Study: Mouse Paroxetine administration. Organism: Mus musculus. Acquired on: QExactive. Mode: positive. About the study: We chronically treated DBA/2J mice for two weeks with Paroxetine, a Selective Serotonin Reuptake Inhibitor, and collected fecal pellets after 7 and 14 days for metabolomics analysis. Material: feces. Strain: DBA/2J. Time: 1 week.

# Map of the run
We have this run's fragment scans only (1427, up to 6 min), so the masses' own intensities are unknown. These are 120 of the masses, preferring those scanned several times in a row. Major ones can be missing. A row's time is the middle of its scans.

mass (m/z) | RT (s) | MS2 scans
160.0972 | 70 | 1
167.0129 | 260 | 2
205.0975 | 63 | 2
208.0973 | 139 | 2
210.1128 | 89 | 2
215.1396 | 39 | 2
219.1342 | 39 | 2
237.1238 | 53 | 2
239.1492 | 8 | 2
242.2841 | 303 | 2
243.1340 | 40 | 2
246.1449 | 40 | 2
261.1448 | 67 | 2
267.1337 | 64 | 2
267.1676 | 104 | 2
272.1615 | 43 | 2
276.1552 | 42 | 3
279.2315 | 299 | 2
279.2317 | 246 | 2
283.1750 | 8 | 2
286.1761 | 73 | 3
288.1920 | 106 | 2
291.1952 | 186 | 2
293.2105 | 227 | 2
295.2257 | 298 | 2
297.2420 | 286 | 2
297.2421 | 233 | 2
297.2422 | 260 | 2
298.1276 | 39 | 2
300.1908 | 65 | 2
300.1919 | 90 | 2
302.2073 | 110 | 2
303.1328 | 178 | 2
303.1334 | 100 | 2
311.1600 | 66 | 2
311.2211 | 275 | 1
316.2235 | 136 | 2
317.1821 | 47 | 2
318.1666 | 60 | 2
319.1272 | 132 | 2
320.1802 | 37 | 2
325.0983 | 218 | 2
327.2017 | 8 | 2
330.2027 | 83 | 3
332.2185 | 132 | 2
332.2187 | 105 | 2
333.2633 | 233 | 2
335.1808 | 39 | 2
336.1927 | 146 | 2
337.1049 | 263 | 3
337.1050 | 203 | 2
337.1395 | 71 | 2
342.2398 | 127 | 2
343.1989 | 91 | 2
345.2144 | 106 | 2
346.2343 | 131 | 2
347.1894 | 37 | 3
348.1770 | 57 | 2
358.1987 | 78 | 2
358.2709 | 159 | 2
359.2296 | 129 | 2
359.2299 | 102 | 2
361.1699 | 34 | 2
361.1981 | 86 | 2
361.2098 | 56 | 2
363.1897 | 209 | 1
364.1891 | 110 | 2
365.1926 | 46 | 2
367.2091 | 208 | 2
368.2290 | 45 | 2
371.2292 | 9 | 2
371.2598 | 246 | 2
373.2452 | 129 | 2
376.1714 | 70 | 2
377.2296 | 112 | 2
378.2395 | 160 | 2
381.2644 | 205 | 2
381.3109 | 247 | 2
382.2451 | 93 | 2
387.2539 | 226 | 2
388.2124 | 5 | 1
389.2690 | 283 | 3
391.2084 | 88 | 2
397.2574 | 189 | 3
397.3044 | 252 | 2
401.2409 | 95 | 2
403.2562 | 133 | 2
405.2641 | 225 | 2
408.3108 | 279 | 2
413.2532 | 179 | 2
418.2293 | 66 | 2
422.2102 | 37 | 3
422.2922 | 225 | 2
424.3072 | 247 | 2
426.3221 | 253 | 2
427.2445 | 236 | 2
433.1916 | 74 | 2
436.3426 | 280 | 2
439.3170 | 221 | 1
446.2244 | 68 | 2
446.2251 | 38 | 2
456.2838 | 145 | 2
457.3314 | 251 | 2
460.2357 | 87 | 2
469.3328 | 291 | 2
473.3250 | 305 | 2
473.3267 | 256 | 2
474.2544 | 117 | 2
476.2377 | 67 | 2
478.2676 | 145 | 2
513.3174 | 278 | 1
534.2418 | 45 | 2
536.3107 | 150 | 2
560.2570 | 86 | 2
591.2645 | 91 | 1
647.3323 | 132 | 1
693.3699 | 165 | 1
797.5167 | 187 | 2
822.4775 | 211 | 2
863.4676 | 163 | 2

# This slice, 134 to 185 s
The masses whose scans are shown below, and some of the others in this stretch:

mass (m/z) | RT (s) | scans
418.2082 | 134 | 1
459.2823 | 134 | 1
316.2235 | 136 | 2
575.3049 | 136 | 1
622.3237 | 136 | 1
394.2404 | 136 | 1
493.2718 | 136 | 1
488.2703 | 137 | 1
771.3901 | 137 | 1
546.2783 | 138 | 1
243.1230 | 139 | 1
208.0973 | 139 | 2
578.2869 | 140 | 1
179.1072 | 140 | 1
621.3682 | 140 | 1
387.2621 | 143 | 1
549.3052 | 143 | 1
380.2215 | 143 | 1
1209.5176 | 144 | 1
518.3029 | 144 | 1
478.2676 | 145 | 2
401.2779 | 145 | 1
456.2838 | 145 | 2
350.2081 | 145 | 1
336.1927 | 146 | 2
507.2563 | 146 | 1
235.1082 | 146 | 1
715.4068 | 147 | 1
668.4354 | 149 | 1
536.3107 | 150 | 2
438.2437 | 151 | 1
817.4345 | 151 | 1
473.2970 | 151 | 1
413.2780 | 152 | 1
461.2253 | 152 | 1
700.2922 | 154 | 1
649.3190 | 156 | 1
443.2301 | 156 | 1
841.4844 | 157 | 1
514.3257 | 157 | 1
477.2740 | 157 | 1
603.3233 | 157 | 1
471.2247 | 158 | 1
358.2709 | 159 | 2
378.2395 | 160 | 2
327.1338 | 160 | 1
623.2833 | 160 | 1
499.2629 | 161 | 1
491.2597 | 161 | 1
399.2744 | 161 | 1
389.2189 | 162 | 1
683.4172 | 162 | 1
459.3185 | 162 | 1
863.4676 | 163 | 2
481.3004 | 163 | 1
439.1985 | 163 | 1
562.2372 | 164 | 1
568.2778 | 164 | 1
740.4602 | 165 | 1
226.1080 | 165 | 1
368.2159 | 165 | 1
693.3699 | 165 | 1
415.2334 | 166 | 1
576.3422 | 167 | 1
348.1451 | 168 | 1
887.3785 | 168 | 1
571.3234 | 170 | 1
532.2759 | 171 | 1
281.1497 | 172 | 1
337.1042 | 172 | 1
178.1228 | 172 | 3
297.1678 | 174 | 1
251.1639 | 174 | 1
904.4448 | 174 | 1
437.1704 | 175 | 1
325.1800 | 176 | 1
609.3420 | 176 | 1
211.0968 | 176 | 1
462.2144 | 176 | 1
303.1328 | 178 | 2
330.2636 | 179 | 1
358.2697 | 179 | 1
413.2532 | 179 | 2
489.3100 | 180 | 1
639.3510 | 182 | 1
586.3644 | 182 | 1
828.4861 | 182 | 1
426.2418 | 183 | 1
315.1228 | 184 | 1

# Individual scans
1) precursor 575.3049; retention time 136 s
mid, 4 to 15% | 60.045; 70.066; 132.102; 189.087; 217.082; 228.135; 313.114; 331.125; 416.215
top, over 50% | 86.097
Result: Fragments with one fitting formula: 86.097 C5H12N+, 70.066 C4H8N+, 60.045 C2H6NO+. No formula scored well. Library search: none.

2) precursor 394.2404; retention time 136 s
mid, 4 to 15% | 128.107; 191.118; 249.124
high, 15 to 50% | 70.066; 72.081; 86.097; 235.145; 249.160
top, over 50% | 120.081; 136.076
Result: Fragments with one fitting formula: 86.097 C5H12N+, 72.081 C4H10N+, 70.066 C4H8N+. No formula scored well. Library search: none.

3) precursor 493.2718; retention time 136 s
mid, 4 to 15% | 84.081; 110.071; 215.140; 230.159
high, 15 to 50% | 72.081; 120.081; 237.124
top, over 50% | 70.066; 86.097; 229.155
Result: Fragments with one fitting formula: 86.097 C5H12N+, 84.081 C5H10N+, 72.081 C4H10N+, 70.066 C4H8N+. Formula candidates: C26H41N2O5S+, score 0.13. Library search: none.

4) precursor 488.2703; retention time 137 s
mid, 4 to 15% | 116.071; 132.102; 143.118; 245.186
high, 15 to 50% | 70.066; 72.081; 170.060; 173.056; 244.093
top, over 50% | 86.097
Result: Tentative composition C21H38N5O8+. Estimated probability 0.61.
Assigned peaks: 245.186 C12H25N2O3+; 244.093 C9H14N3O5+; 173.056 C6H9N2O4+; 170.060 C11H8NO+; 143.118 C7H15N2O+; 132.102 C6H14NO2+; 116.071 C5H10NO2+; 86.097 C5H12N+; 72.081 C4H10N+; 70.066 C4H8N+

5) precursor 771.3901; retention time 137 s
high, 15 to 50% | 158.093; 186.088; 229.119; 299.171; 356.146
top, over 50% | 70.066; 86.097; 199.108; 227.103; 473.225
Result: Likely formula C33H54N8O13 ([M+H]+, ion C33H55N8O13+). Estimated probability 0.78.
Assigned peaks: 199.108 C9H15N2O3+; 186.088 C7H12N3O3+; 158.093 C6H12N3O2+; 86.097 C5H12N+; 70.066 C4H8N+

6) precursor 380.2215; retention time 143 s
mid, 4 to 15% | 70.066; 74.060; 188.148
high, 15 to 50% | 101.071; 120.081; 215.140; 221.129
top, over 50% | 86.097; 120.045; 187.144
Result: Tentatively Thr-Ile-Phe, CCC(C)C(NC(=O)C(N)C(C)O)C(=O)NC(Cc1ccccc1)C(=O)O or a related isomer (C19H29N3O5, [M+H]+). Estimated probability 0.52. Likely class: Polypeptides.
Assigned peaks: 221.129 C12H17N2O2+; 215.140 C10H19N2O3+; 187.144 C9H19N2O2+; 120.045 C7H6NO+; 101.071 C4H9N2O+; 86.097 C5H12N+; 74.060 C3H8NO+; 70.066 C4H8N+

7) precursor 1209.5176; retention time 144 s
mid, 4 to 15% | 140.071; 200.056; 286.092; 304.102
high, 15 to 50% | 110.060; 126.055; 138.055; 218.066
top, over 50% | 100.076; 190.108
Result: No formula scored well. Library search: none.

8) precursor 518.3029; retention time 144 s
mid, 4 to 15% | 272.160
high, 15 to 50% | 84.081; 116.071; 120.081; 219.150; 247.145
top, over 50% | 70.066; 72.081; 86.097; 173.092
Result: Fragments with one fitting formula: 116.071 C5H10NO2+, 86.097 C5H12N+, 84.081 C5H10N+, 72.081 C4H10N+, 70.066 C4H8N+. No formula scored well. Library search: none.

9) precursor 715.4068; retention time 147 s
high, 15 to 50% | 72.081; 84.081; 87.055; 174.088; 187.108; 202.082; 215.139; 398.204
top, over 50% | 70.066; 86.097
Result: Fragments with one fitting formula: 87.055 C3H7N2O+, 86.097 C5H12N+, 84.081 C5H10N+, 72.081 C4H10N+, 70.066 C4H8N+. No formula scored well. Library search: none.

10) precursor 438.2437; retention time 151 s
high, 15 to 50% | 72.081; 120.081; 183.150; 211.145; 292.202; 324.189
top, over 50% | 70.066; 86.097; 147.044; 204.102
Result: Fragments with one fitting formula: 86.097 C5H12N+, 72.081 C4H10N+, 70.066 C4H8N+. No formula scored well. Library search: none.

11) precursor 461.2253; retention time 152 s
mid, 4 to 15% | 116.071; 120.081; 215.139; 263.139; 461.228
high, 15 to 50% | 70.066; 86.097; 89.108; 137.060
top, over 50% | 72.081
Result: Fragments with one fitting formula: 116.071 C5H10NO2+, 89.108 C4H13N2+, 86.097 C5H12N+, 72.081 C4H10N+, 70.066 C4H8N+. No formula scored well. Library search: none.

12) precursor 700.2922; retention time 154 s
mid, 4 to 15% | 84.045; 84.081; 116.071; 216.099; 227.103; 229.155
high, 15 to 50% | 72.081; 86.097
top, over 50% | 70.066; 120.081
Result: Fragments with one fitting formula: 116.071 C5H10NO2+, 86.097 C5H12N+, 84.081 C5H10N+, 84.045 C4H6NO+, 72.081 C4H10N+, 70.066 C4H8N+. Formula candidates: C31H46N3O15+, score 0.09. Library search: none.

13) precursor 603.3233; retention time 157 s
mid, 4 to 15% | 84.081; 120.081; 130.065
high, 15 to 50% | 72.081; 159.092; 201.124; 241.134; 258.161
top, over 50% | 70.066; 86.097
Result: Fragments with one fitting formula: 159.092 C10H11N2+, 130.065 C9H8N+, 86.097 C5H12N+, 84.081 C5H10N+, 72.081 C4H10N+, 70.066 C4H8N+. No formula scored well. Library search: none.

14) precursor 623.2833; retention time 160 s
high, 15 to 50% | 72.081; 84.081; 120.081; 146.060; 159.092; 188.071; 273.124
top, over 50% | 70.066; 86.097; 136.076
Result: Tentative composition C31H39N6O8+. This scan alone may not settle the call. Estimated probability 0.75.
Assigned peaks: 273.124 C15H17N2O3+; 188.071 C11H10NO2+; 159.092 C10H11N2+; 146.060 C9H8NO+; 136.076 C8H10NO+; 86.097 C5H12N+; 84.081 C5H10N+; 72.081 C4H10N+; 70.066 C4H8N+

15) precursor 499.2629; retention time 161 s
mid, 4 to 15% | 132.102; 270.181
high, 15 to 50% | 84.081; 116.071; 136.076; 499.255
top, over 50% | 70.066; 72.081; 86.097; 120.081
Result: Fragments with one fitting formula: 136.076 C8H10NO+, 116.071 C5H10NO2+, 86.097 C5H12N+, 84.081 C5H10N+, 72.081 C4H10N+, 70.066 C4H8N+. Formula candidates: C28H39N2O4S+, score 0.19. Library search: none.

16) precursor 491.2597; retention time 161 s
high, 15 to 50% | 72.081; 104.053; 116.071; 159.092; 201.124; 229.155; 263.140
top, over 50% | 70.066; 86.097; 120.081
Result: Fragments with one fitting formula: 159.092 C10H11N2+, 116.071 C5H10NO2+, 86.097 C5H12N+, 72.081 C4H10N+, 70.066 C4H8N+. No formula scored well. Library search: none.

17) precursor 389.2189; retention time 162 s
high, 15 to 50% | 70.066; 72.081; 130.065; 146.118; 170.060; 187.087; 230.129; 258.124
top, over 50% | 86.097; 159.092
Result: Tentatively CCC(C)C(NC(=O)C(C)NC(=O)C(N)Cc1c[nH]c2ccccc12)C(=O)O or a related isomer (C20H28N4O4, [M+H]+). Estimated probability 0.52.
Structure candidates for C20H28N4O4 [M+H]+, most likely first: CCC(C)C(NC(=O)C(C)NC(=O)C(N)Cc1c[nH]c2ccccc12)C(=O)O: 0.40; CC(C)CC(NC(=O)C(C)NC(=O)C(N)Cc1c[nH]c2ccccc12)C(=O)O: 0.06; other: 0.54
Assigned peaks: 258.124 C14H16N3O2+; 230.129 C13H16N3O+; 187.087 C11H11N2O+; 170.060 C11H8NO+; 159.092 C10H11N2+; 146.118 C7H16NO2+; 130.065 C9H8N+; 86.097 C5H12N+; 72.081 C4H10N+; 70.066 C4H8N+

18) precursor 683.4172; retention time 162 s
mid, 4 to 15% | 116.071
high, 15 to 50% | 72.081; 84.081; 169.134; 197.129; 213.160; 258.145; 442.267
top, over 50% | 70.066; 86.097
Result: Fragments with one fitting formula: 116.071 C5H10NO2+, 86.097 C5H12N+, 84.081 C5H10N+, 72.081 C4H10N+, 70.066 C4H8N+. No formula scored well. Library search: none.

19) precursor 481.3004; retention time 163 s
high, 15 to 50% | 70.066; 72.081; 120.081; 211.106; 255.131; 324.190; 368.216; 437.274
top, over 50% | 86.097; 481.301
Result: Likely formula C22H42N4O6 ([M+Na]+, ion C22H42N4NaO6+). Another ion of the same compound would help confirm this. Estimated probability 0.87.
Assigned peaks: 481.301 C22H42N4NaO6+ precursor; 368.216 C16H31N3NaO5+; 324.190 C14H27N3NaO4+; 211.106 C8H16N2NaO3+; 86.097 C5H12N+; 72.081 C4H10N+; 70.066 C4H8N+

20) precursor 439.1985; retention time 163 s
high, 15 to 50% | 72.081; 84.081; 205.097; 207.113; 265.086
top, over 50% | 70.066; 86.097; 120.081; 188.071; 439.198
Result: Tentatively NC(Cc1ccccc1)C(=O)NC(CO)C(=O)NC(Cc1c[nH]c2ccccc12)C(=O)O or a related isomer (C23H26N4O5, [M+H]+). Estimated probability 0.52.
Structure candidates for C23H26N4O5 [M+H]+, most likely first: NC(CO)C(=O)NC(Cc1ccccc1)C(=O)NC(Cc1c[nH]c2ccccc12)C(=O)O: 0.11; NC(Cc1ccccc1)C(=O)NC(CO)C(=O)NC(Cc1c[nH]c2ccccc12)C(=O)O: 0.11; other: 0.78
Assigned peaks: 439.198 C23H27N4O5+ precursor; 265.086 C17H13O3+; 207.113 C11H15N2O2+; 205.097 C11H13N2O2+; 188.071 C11H10NO2+; 86.097 C5H12N+; 84.081 C5H10N+; 72.081 C4H10N+; 70.066 C4H8N+

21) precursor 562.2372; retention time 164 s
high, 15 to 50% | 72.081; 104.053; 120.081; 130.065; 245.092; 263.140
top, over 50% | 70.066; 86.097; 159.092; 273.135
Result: Fragments with one fitting formula: 159.092 C10H11N2+, 130.065 C9H8N+, 86.097 C5H12N+, 72.081 C4H10N+, 70.066 C4H8N+. No formula scored well. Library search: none.

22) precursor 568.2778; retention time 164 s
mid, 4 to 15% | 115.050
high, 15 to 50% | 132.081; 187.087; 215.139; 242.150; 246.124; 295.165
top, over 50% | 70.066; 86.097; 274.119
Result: Tentative composition C29H38N5O7+. Estimated probability 0.68.
Assigned peaks: 295.165 C15H23N2O4+; 274.119 C14H16N3O3+; 246.124 C13H16N3O2+; 242.150 C11H20N3O3+; 215.139 C10H19N2O3+; 187.087 C11H11N2O+; 132.081 C9H10N+; 115.050 C4H7N2O2+; 86.097 C5H12N+; 70.066 C4H8N+

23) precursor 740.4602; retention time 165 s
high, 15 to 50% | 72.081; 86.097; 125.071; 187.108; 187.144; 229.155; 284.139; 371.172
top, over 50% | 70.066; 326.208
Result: Fragments with one fitting formula: 86.097 C5H12N+, 72.081 C4H10N+, 70.066 C4H8N+. No formula scored well. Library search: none.

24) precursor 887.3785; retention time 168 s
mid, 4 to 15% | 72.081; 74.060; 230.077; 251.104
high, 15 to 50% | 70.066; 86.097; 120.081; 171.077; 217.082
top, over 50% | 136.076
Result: Fragments with one fitting formula: 171.077 C7H11N2O3+, 86.097 C5H12N+, 74.060 C3H8NO+, 72.081 C4H10N+, 70.066 C4H8N+. No formula scored well. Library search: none.

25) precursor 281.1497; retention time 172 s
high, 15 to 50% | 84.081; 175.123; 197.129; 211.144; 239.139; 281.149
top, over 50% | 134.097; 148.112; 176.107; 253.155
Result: Likely formula C14H20N2O4 ([M+H]+, ion C14H21N2O4+). Estimated probability 0.80.
Structure candidates for C14H20N2O4 [M+H]+, most likely first: CC(=O)NC(CCCCn1c(C)ccc1C=O)C(=O)O (in silico): 0.17; other: 0.83
Assigned peaks: 281.149 C14H21N2O4+ precursor; 253.155 C13H21N2O3+ loss of CO; 239.139 C12H19N2O3+ loss of C2H2O; 211.144 C11H19N2O2+ loss of C3H2O2; 197.129 C10H17N2O2+ loss of C4H4O2; 176.107 C11H14NO+; 175.123 C11H15N2+; 148.112 C10H14N+; 134.097 C9H12N+; 84.081 C5H10N+

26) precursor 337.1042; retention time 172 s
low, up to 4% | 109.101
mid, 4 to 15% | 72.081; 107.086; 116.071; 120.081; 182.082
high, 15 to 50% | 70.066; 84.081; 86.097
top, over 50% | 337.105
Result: Fragments with one fitting formula: 116.071 C5H10NO2+, 109.101 C8H13+, 107.086 C8H11+, 86.097 C5H12N+, 84.081 C5H10N+, 72.081 C4H10N+, 70.066 C4H8N+. Formula candidates: C15H17N2O7+, score 0.21. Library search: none.

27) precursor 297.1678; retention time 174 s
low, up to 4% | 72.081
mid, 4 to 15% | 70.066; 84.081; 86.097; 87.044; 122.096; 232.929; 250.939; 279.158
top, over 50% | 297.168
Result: Precursor loses H2O to 279.158. Fragments with one fitting formula: 122.096 C8H12N+, 87.044 C4H7O2+, 86.097 C5H12N+, 84.081 C5H10N+, 72.081 C4H10N+, 70.066 C4H8N+. No formula scored well. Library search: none.

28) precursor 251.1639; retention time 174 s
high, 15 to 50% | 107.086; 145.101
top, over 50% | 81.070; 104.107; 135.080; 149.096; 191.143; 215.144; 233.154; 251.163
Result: Precursor loses H2O to 233.154, 2 H2O to 215.144, C2H4O2 to 191.143. Fragments with one fitting formula: 145.101 C11H13+, 107.086 C8H11+, 104.107 C5H14NO+, 81.070 C6H9+. No formula scored well. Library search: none.

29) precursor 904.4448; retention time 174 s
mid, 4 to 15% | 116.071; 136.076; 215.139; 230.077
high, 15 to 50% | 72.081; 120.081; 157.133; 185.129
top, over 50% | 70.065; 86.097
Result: Fragments with one fitting formula: 116.071 C5H10NO2+, 86.097 C5H12N+, 72.081 C4H10N+, 70.065 C4H8N+. No formula scored well. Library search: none.

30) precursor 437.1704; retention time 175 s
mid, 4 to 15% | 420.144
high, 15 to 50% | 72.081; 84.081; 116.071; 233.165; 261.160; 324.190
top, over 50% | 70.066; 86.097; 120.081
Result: Precursor loses NH3 to 420.144. Formula candidates: C24H25N2O6+, score 0.61; C16H29N4O8S+, score 0.36. If right, neutral C24H24N2O6, [M+H]+. Under C24H25N2O6+: assigned product ions: 420.144 C24H22NO6+, 116.071 C5H10NO2+, 86.097 C5H12N+, 84.081 C5H10N+, 72.081 C4H10N+, 70.066 C4H8N+. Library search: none.

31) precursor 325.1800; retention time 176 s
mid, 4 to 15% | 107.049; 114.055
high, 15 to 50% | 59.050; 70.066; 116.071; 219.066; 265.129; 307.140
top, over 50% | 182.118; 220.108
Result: Fragments with one fitting formula: 116.071 C5H10NO2+, 114.055 C5H8NO2+, 70.066 C4H8N+, 59.050 C3H7O+. No formula scored well. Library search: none.

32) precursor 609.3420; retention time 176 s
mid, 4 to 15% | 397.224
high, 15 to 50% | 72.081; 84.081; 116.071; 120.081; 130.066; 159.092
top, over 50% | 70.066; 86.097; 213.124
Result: Fragments with one fitting formula: 159.092 C10H11N2+, 130.066 C9H8N+, 116.071 C5H10NO2+, 86.097 C5H12N+, 84.081 C5H10N+, 72.081 C4H10N+, 70.066 C4H8N+. No formula scored well. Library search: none.

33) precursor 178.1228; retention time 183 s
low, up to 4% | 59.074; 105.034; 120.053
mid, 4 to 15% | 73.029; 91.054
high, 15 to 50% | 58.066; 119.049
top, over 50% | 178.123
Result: [M]+ of C11H16NO; best candidate, uncertain: trimethyl(phenacyl)azanium, C[N+](C)(C)CC(=O)c1ccccc1. Estimated probability 0.55.
Structure candidates for C11H16NO [M]+, most likely first: trimethyl(phenacyl)azanium, C[N+](C)(C)CC(=O)c1ccccc1: 0.55; other: 0.45
Assigned peaks: 178.123 C11H16NO+ precursor; 119.049 C8H7O+ loss of C3H9N; 105.034 C7H5O+ loss of C4H11N; 91.054 C7H7+ loss of C4H9NO; 58.066 C3H8N+

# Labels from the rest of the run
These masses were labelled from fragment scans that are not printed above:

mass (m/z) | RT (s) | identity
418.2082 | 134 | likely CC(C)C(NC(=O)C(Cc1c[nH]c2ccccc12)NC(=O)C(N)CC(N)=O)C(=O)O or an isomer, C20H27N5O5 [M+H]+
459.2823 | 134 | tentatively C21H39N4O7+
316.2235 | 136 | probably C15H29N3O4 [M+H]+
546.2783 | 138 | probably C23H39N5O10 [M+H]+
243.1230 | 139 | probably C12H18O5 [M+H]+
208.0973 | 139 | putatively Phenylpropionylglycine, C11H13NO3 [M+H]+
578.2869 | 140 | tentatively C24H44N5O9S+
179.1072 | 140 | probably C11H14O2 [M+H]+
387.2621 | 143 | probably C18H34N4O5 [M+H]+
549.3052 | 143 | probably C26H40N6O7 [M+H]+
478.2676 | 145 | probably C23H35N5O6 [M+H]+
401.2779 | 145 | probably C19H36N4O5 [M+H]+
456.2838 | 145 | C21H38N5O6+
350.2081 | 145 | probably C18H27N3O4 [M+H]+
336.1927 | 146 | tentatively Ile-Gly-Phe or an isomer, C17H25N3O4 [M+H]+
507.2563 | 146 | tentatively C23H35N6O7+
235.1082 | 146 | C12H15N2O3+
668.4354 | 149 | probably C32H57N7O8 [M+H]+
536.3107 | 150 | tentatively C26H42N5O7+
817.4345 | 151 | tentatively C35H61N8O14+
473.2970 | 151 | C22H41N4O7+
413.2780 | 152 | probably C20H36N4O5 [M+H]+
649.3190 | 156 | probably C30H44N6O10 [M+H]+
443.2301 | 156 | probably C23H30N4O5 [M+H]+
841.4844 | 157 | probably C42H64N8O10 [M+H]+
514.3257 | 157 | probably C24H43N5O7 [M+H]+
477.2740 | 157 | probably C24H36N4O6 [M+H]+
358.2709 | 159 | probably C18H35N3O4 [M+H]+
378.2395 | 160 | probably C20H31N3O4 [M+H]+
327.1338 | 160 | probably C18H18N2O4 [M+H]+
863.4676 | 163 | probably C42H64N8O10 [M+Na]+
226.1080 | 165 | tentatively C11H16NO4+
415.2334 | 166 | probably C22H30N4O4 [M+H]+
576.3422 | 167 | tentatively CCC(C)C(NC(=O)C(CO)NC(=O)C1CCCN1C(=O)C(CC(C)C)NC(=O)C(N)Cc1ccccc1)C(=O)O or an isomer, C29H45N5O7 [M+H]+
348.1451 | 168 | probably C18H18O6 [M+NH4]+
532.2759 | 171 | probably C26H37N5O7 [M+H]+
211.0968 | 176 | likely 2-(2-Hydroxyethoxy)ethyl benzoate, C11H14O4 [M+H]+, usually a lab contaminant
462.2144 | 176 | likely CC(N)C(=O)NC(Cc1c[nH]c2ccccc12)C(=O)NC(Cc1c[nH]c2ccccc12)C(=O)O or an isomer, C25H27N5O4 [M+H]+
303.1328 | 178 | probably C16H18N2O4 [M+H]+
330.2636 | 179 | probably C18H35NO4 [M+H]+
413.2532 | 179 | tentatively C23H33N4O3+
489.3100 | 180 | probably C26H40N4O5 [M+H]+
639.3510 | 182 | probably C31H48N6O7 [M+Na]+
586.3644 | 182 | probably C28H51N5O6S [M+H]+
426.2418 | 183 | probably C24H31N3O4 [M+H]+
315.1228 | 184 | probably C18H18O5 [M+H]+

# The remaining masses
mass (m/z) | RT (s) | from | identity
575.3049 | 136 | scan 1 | unknown
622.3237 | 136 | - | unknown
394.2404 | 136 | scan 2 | unknown
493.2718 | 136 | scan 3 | unknown
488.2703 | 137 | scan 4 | tentatively C21H38N5O8+
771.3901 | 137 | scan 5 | probably C33H54N8O13 [M+H]+
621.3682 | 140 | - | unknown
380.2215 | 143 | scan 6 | tentatively Thr-Ile-Phe or an isomer, C19H29N3O5 [M+H]+
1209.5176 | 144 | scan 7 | unknown
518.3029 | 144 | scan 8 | unknown
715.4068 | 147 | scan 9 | unknown
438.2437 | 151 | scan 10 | unknown
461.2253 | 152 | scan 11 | unknown
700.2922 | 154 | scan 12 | unknown
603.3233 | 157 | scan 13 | unknown
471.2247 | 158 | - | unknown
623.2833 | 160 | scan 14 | tentatively C31H39N6O8+
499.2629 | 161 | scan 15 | unknown
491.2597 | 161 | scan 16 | unknown
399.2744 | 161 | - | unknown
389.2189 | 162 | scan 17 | tentatively CCC(C)C(NC(=O)C(C)NC(=O)C(N)Cc1c[nH]c2ccccc12)C(=O)O or an isomer, C20H28N4O4 [M+H]+
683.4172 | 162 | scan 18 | unknown
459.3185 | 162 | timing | probably [M+H]+ of the molecule that gives 481.3004 (C22H42N4O6)
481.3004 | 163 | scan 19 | probably C22H42N4O6 [M+Na]+
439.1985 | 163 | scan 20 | tentatively NC(Cc1ccccc1)C(=O)NC(CO)C(=O)NC(Cc1c[nH]c2ccccc12)C(=O)O or an isomer, C23H26N4O5 [M+H]+
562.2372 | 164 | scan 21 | unknown
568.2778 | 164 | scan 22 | tentatively C29H38N5O7+
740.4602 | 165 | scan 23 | unknown
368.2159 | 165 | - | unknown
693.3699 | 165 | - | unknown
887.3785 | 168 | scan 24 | unknown
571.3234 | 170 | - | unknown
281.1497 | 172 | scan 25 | probably C14H20N2O4 [M+H]+
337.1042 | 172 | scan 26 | unknown
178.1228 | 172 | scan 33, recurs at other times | tentatively trimethyl(phenacyl)azanium, C11H16NO [M]+ (perhaps background, or a peak's tail)
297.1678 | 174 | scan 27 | unknown
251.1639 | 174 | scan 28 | unknown
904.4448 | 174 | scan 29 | unknown
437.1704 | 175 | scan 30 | unknown
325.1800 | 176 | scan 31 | unknown
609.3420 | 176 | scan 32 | unknown
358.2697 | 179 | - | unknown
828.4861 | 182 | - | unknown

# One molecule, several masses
- At 163 s, 2 masses probably come from one molecule, C22H42N4O6: 481.3004 [M+Na]+ and 459.3185 [M+H]+.